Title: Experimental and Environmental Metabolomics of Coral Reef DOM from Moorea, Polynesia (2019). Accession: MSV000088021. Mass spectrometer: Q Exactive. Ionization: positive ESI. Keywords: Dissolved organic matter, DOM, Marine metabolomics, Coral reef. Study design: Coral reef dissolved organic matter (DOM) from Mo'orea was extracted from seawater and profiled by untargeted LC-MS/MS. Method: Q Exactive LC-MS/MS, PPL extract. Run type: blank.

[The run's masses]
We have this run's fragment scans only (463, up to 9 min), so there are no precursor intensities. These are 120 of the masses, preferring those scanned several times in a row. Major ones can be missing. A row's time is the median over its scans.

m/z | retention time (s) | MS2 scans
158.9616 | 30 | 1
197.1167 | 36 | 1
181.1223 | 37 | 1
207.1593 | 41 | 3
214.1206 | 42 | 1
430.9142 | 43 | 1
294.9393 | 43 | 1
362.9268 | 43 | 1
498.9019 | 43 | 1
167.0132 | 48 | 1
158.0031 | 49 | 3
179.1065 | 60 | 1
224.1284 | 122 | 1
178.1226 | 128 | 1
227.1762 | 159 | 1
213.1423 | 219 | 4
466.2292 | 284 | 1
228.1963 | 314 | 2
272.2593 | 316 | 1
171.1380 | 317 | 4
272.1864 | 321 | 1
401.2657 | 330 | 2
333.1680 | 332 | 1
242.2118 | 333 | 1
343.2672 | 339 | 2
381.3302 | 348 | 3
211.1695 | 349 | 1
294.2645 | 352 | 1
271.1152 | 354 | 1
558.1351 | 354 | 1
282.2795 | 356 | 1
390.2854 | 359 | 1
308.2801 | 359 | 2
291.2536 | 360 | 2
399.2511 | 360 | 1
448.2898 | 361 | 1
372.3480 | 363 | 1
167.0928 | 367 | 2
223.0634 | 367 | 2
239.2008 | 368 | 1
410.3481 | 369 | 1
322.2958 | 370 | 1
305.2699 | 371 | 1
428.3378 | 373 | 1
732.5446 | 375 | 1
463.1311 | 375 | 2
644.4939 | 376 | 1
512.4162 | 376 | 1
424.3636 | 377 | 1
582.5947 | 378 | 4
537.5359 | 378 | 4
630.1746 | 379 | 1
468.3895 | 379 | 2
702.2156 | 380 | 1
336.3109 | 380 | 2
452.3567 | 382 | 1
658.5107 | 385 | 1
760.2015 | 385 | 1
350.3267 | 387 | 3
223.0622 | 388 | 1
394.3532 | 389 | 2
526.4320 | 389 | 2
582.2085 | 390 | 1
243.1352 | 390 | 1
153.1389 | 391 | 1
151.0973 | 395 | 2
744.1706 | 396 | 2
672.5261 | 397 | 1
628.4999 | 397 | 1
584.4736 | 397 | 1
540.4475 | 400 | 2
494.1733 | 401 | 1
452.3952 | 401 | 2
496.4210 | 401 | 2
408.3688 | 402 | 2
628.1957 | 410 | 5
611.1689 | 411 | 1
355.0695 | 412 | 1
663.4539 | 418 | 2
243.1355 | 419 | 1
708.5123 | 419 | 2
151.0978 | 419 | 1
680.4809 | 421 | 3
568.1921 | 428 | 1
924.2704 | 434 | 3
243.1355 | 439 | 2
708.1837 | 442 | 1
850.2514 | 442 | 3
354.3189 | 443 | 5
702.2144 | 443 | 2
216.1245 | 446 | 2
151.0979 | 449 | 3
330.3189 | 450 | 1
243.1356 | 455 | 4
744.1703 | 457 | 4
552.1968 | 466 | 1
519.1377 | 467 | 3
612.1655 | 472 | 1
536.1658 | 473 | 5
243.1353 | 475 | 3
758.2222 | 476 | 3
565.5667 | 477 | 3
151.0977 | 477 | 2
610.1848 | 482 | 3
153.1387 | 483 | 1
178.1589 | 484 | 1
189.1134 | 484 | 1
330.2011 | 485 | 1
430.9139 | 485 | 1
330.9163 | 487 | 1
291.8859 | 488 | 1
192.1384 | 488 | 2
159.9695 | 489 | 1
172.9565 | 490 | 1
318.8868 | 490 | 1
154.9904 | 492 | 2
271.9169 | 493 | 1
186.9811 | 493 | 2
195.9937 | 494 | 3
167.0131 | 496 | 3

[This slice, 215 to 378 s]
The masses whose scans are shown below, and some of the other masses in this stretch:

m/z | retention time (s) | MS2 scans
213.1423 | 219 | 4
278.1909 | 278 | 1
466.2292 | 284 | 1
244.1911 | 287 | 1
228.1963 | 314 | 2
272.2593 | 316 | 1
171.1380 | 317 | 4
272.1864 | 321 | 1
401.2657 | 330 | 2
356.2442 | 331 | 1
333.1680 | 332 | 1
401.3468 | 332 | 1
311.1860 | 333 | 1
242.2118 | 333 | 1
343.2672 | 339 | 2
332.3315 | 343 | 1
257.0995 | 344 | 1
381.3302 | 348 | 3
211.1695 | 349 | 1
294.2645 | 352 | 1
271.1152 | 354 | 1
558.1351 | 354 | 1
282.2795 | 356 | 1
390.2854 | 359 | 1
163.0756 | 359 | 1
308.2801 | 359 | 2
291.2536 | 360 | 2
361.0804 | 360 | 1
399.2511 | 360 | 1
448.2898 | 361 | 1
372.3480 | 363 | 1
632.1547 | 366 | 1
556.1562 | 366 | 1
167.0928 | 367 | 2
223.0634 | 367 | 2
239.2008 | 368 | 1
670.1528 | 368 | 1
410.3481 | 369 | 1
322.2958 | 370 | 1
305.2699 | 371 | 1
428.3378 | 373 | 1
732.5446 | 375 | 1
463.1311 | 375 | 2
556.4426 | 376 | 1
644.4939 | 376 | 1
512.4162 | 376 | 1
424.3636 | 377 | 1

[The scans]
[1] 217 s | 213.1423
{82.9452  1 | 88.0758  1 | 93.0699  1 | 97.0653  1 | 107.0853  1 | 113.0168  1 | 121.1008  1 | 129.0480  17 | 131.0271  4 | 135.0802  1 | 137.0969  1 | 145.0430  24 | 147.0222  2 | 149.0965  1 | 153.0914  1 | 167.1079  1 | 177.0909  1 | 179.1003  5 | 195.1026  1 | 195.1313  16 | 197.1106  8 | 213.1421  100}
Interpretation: Precursor loses H2O to 195.1313.

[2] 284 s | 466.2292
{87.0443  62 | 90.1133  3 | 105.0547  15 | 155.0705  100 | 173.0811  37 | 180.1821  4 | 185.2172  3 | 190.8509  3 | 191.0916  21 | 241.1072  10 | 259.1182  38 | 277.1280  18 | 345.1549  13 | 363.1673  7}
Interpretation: Likely CC(O)CC(=O)OC(C)CC(=O)OC(C)CC(=O)OC(C)CC(=O)OC(C)CC(=O)O (C20H32O11, [M+NH4]+). Estimated probability 0.74. Class: Carboxylic acids and derivatives.
Ranked candidates for C20H32O11 [M+NH4]+: 74% CC(O)CC(=O)OC(C)CC(=O)OC(C)CC(=O)OC(C)CC(=O)OC(C)CC(=O)O; 26% something else
Annotated peaks: m/z 87.0443 C4H7O2+; m/z 105.0547 C4H9O3+; m/z 155.0705 C8H11O3+; m/z 173.0811 C8H13O4+; m/z 191.0916 C8H15O5+; m/z 241.1072 C12H17O5+; m/z 259.1182 C12H19O6+; m/z 277.1280 C12H21O7+ loss of C8H15NO4; m/z 345.1549 C16H25O8+ loss of C4H11NO3

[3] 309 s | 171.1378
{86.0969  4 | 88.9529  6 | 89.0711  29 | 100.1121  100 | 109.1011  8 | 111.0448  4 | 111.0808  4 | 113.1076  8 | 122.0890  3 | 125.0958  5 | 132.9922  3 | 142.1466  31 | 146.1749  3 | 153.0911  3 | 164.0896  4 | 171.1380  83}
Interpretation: C10H19O2+; most likely C10H18O2 as [M+H]+. No structure assigned. Much of the strong signal is not assigned to this ion.

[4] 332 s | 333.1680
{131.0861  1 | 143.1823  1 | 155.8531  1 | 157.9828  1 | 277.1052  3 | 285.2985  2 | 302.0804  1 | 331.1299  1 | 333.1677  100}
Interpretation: Ion formula probably C17H26NaO5+.

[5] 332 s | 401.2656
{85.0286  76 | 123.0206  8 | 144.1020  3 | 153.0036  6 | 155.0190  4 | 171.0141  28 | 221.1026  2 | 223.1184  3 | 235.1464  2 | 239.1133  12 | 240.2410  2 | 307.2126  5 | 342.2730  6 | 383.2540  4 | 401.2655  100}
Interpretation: Ion formula probably C20H37N2O6+. Estimated probability 0.60.
Annotated peaks: m/z 85.0286 C4H5O2+; m/z 307.2126 C15H31O6+ loss of C5H6N2; m/z 383.2540 C20H35N2O5+ loss of H2O; m/z 401.2655 C20H37N2O6+ precursor

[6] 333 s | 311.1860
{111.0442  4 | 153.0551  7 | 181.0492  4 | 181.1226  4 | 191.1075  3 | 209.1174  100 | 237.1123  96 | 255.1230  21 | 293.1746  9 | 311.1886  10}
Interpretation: Ion formula probably C17H27O5+. Estimated probability 0.83.
Annotated peaks: m/z 153.0551 C8H9O3+ loss of C9H18O2; m/z 181.1226 C11H17O2+ loss of C6H10O3; m/z 209.1174 C12H17O3+ loss of C5H10O2; m/z 237.1123 C13H17O4+ loss of C4H10O; m/z 255.1230 C13H19O5+ loss of C4H8; m/z 293.1746 C17H25O4+ loss of H2O; m/z 311.1886 C17H27O5+ precursor

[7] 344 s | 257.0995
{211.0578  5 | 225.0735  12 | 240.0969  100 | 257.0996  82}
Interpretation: C16H17OS+; most likely C16H16OS as [M+H]+. No structure assigned. Estimated probability 0.90.
Ranked candidates for C16H16OS [M+H]+: 4% 3-ethyl-8-methyl-6H-benzo[c]thiochromene 5-oxide, CCc1ccc2c(c1)S(=O)Cc1cc(C)ccc1-2; 3% 2,9,9-trimethylthioxanthene 10-oxide, Cc1ccc2c(c1)C(C)(C)c1ccccc1S2=O; 3% CCc1ccc2c(c1)S(=O)c1cc(CC)ccc1-2 (in silico); 90% something else
Annotated peaks: m/z 211.0578 C14H11S+ loss of C2H6O; m/z 225.0735 C15H13S+ loss of CH4O; m/z 240.0969 C16H16S+•; m/z 257.0996 C16H17OS+ precursor

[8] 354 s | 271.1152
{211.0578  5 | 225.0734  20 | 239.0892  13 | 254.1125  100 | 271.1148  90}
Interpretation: Precursor loses CH4O to 239.0892, C2H6O to 225.0734. Candidate ion formulas, none certain: C17H19OS+ 0.65; C11H20NaO6+ 0.14. Under C17H19OS+: fragments: 239.0892 C16H15S+, 225.0734 C15H13S+, 211.0578 C14H11S+.

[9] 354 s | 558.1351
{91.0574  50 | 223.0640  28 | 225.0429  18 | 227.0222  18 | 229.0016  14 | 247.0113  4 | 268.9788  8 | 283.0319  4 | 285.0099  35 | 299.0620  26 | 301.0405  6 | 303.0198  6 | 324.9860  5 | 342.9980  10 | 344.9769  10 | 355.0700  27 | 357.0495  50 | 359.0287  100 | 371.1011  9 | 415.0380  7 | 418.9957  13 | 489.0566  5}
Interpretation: Reads as siloxane background ion. Estimated probability 0.95.

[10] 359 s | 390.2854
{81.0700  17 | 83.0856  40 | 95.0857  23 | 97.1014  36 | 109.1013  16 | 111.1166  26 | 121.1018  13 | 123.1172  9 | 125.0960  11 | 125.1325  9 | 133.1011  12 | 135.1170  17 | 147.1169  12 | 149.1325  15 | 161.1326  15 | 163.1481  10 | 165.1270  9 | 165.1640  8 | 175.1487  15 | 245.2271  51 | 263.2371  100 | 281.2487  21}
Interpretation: C20H40NO6+; most likely C20H36O6 as [M+NH4]+. No structure assigned. Estimated probability 0.85.
Annotated peaks: m/z 81.0700 C6H9+; m/z 83.0856 C6H11+; m/z 95.0857 C7H11+; m/z 97.1014 C7H13+; m/z 109.1013 C8H13+; m/z 111.1166 C8H15+; m/z 121.1018 C9H13+; m/z 123.1172 C9H15+; m/z 125.0960 C8H13O+; m/z 125.1325 C9H17+; m/z 133.1011 C10H13+; m/z 135.1170 C10H15+; m/z 147.1169 C11H15+; m/z 149.1325 C11H17+; m/z 161.1326 C12H17+; m/z 163.1481 C12H19+; m/z 165.1270 C11H17O+; m/z 165.1640 C12H21+; m/z 175.1487 C13H19+; m/z 245.2271 C18H29+; m/z 263.2371 C18H31O+; m/z 281.2487 C18H33O2+ loss of C2H7NO4

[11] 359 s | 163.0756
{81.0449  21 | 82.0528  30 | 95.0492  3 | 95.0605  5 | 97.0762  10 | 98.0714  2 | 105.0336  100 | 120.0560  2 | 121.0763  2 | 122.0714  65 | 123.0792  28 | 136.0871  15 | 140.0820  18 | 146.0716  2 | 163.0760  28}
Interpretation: The ion is C10H11O2+.

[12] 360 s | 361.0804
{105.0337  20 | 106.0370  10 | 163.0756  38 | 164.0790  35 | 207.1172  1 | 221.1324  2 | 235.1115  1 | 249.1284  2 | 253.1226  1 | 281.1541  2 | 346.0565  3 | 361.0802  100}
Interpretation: Candidate ion formulas, none certain: C13H18N2O8P+ 0.35.

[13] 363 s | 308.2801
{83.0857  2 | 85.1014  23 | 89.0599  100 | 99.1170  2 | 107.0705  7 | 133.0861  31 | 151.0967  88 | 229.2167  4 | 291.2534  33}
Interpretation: [M+NH4]+ of C16H34O4; a weak lead is 2-[2-(2-decoxyethoxy)ethoxy]ethanol, CCCCCCCCCCOCCOCCOCCO or something close to it. Estimated probability 0.56. Class: Organooxygen compounds.
Annotated peaks: m/z 85.1014 C6H13+; m/z 107.0705 C4H11O3+; m/z 151.0967 C6H15O4+ loss of C10H23N; m/z 291.2534 C16H35O4+ loss of NH3

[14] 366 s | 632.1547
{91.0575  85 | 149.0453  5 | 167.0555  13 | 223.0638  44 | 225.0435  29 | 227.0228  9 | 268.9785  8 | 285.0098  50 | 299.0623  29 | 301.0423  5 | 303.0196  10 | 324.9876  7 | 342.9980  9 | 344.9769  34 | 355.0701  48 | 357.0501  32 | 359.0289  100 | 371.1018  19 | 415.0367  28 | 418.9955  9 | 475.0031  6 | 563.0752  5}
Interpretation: Reads as siloxane background ion. Estimated probability 0.95.

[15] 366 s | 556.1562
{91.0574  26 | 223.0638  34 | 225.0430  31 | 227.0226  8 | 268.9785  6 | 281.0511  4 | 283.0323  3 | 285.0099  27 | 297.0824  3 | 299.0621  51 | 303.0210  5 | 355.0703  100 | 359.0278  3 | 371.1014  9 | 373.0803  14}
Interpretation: Reads as siloxane background ion. Estimated probability 0.95.

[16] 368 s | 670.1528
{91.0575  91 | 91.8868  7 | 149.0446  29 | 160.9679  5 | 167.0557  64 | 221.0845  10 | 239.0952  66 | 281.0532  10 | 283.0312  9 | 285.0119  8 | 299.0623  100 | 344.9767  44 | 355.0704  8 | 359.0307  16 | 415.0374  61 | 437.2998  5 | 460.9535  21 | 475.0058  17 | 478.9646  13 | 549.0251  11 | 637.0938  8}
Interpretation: Reads as siloxane background ion. Estimated probability 0.95.

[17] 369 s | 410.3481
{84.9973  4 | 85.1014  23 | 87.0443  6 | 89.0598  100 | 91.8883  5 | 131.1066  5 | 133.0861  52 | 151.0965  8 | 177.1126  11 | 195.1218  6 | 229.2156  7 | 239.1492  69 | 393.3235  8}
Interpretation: [M+NH4]+ of C21H44O6; a weak lead is 2-[2-[2-[2-(2-undecoxyethoxy)ethoxy]ethoxy]ethoxy]ethanol, CCCCCCCCCCCOCCOCCOCCOCCOCCO or something close to it. Estimated probability 0.65. Class: Organooxygen compounds.
Annotated peaks: m/z 85.1014 C6H13+; m/z 87.0443 C4H7O2+; m/z 131.1066 C7H15O2+; m/z 151.0965 C6H15O4+; m/z 195.1218 C8H19O5+; m/z 239.1492 C10H23O6+ loss of C11H25N; m/z 393.3235 C21H45O6+ loss of NH3

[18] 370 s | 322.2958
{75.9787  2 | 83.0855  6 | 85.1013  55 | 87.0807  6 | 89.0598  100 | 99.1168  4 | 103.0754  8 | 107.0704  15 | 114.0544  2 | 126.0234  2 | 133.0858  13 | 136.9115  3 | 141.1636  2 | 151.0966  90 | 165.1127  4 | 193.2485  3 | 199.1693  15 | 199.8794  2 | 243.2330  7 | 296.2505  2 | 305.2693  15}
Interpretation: [M+NH4]+ of C17H36O4; a weak lead is 2-[2-(2-undecoxyethoxy)ethoxy]ethanol, CCCCCCCCCCCOCCOCCOCCO or something close to it. Estimated probability 0.68. Class: Organooxygen compounds.
Annotated peaks: m/z 83.0855 C6H11+; m/z 85.1013 C6H13+; m/z 87.0807 C5H11O+; m/z 103.0754 C5H11O2+; m/z 107.0704 C4H11O3+; m/z 151.0966 C6H15O4+ loss of C11H25N; m/z 243.2330 C15H31O2+; m/z 305.2693 C17H37O4+ loss of NH3

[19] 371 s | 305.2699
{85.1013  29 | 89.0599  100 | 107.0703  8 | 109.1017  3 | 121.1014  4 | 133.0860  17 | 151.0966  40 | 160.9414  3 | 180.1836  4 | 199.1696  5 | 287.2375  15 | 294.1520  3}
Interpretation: Elutes with scan 18, and the two masses fit one molecule, C17H36O4, as [M+NH4]+ there and [M+H]+ here. [M+H]+ of C17H36O4; probably 2-[2-(2-undecoxyethoxy)ethoxy]ethanol, CCCCCCCCCCCOCCOCCOCCO or a near isomer. Estimated probability 0.71. Class: Organooxygen compounds.
Annotated peaks: m/z 85.1013 C6H13+; m/z 107.0703 C4H11O3+ loss of C13H26O; m/z 121.1014 C9H13+; m/z 151.0966 C6H15O4+ loss of C11H22

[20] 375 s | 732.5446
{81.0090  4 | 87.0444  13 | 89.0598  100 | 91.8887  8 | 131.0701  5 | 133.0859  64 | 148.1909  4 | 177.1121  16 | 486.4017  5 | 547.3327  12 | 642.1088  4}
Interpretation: [M+NH4]+ of C36H74O13; a weak lead is CCCCCCCCCCCCOCCOCCOCCOCCOCCOCCOCCOCCOCCOCCOCCOCCO or something close to it. Estimated probability 0.58. Class: Organooxygen compounds.
Annotated peaks: m/z 87.0444 C4H7O2+; m/z 89.0598 C4H9O2+; m/z 131.0701 C6H11O3+; m/z 133.0859 C6H13O3+; m/z 177.1121 C8H17O4+; m/z 547.3327 C24H51O13+ loss of C12H27N

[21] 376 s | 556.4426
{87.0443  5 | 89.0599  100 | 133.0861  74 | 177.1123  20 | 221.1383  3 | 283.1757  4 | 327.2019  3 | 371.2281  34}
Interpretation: [M+NH4]+ of C28H58O9; probably Octaethylene glycol monododecyl ether, CCCCCCCCCCCCOCCOCCOCCOCCOCCOCCOCCOCCO or a near isomer. Estimated probability 0.75. Class: Organooxygen compounds.
Annotated peaks: m/z 87.0443 C4H7O2+; m/z 89.0599 C4H9O2+; m/z 133.0861 C6H13O3+; m/z 177.1123 C8H17O4+; m/z 371.2281 C16H35O9+ loss of C12H27N

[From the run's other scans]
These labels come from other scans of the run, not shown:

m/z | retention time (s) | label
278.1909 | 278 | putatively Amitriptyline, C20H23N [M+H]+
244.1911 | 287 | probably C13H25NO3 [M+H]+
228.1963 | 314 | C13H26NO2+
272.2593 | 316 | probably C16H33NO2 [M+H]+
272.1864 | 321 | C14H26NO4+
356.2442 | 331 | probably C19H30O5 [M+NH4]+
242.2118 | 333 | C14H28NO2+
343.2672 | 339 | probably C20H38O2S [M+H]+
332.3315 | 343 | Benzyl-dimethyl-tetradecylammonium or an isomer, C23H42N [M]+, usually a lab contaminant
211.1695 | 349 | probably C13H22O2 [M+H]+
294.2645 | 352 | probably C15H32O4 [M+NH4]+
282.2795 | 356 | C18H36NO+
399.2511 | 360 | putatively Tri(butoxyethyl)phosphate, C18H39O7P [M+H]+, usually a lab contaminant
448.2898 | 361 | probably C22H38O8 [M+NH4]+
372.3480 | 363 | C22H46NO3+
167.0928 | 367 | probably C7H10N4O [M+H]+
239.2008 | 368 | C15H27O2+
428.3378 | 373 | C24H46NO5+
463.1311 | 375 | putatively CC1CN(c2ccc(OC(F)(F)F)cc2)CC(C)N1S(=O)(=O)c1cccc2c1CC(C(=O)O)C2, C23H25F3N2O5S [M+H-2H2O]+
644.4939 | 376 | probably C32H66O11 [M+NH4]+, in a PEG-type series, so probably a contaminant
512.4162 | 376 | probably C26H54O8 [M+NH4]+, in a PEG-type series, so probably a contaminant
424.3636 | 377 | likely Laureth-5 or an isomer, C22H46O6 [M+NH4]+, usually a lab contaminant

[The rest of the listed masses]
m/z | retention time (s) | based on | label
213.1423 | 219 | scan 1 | unknown
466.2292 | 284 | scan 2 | likely CC(O)CC(=O)OC(C)CC(=O)OC(C)CC(=O)OC(C)CC(=O)OC(C)CC(=O)O, C20H32O11 [M+NH4]+
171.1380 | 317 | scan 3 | probably C10H18O2 [M+H]+ (the spectrum may be mixed)
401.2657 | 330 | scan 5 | tentatively C20H37N2O6+
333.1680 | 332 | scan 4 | tentatively C17H26NaO5+
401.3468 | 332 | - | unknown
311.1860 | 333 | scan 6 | tentatively C17H27O5+
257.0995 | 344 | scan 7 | probably C16H16OS [M+H]+
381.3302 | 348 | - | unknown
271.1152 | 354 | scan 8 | unknown
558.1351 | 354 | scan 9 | probably a siloxane background ion
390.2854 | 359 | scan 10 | probably C20H36O6 [M+NH4]+
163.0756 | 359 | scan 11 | probably C10H11O2+
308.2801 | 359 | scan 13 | tentatively 2-[2-(2-decoxyethoxy)ethoxy]ethanol or an isomer, C16H34O4 [M+NH4]+, usually a lab contaminant
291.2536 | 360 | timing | probably [M+H]+ of the molecule that gives 308.2801 (tentatively 2-[2-(2-decoxyethoxy)ethoxy]ethanol or an isomer), usually a lab contaminant
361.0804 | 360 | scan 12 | unknown
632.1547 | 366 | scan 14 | probably a siloxane background ion
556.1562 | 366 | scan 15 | probably a siloxane background ion
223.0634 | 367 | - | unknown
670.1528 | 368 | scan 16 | probably a siloxane background ion
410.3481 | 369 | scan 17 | tentatively 2-[2-[2-[2-(2-undecoxyethoxy)ethoxy]ethoxy]ethoxy]ethanol or an isomer, C21H44O6 [M+NH4]+, usually a lab contaminant
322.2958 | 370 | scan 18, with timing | probably [M+NH4]+ of the molecule that gives 305.2699 (likely 2-[2-(2-undecoxyethoxy)ethoxy]ethanol or an isomer), usually a lab contaminant
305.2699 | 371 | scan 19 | likely 2-[2-(2-undecoxyethoxy)ethoxy]ethanol or an isomer, C17H36O4 [M+H]+, usually a lab contaminant
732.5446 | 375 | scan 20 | tentatively CCCCCCCCCCCCOCCOCCOCCOCCOCCOCCOCCOCCOCCOCCOCCOCCO or an isomer, C36H74O13 [M+NH4]+, usually a lab contaminant
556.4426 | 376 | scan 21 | likely Octaethylene glycol monododecyl ether or an isomer, C28H58O9 [M+NH4]+, usually a lab contaminant

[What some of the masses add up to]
- At 359 s, 2 masses probably come from one molecule, tentatively 2-[2-(2-decoxyethoxy)ethoxy]ethanol or an isomer (C16H34O4), usually a lab contaminant: 308.2801 [M+NH4]+ and 291.2536 [M+H]+.
- At 371 s, 2 masses probably come from one molecule, likely 2-[2-(2-undecoxyethoxy)ethoxy]ethanol or an isomer (C17H36O4), usually a lab contaminant: 305.2699 [M+H]+ and 322.2958 [M+NH4]+.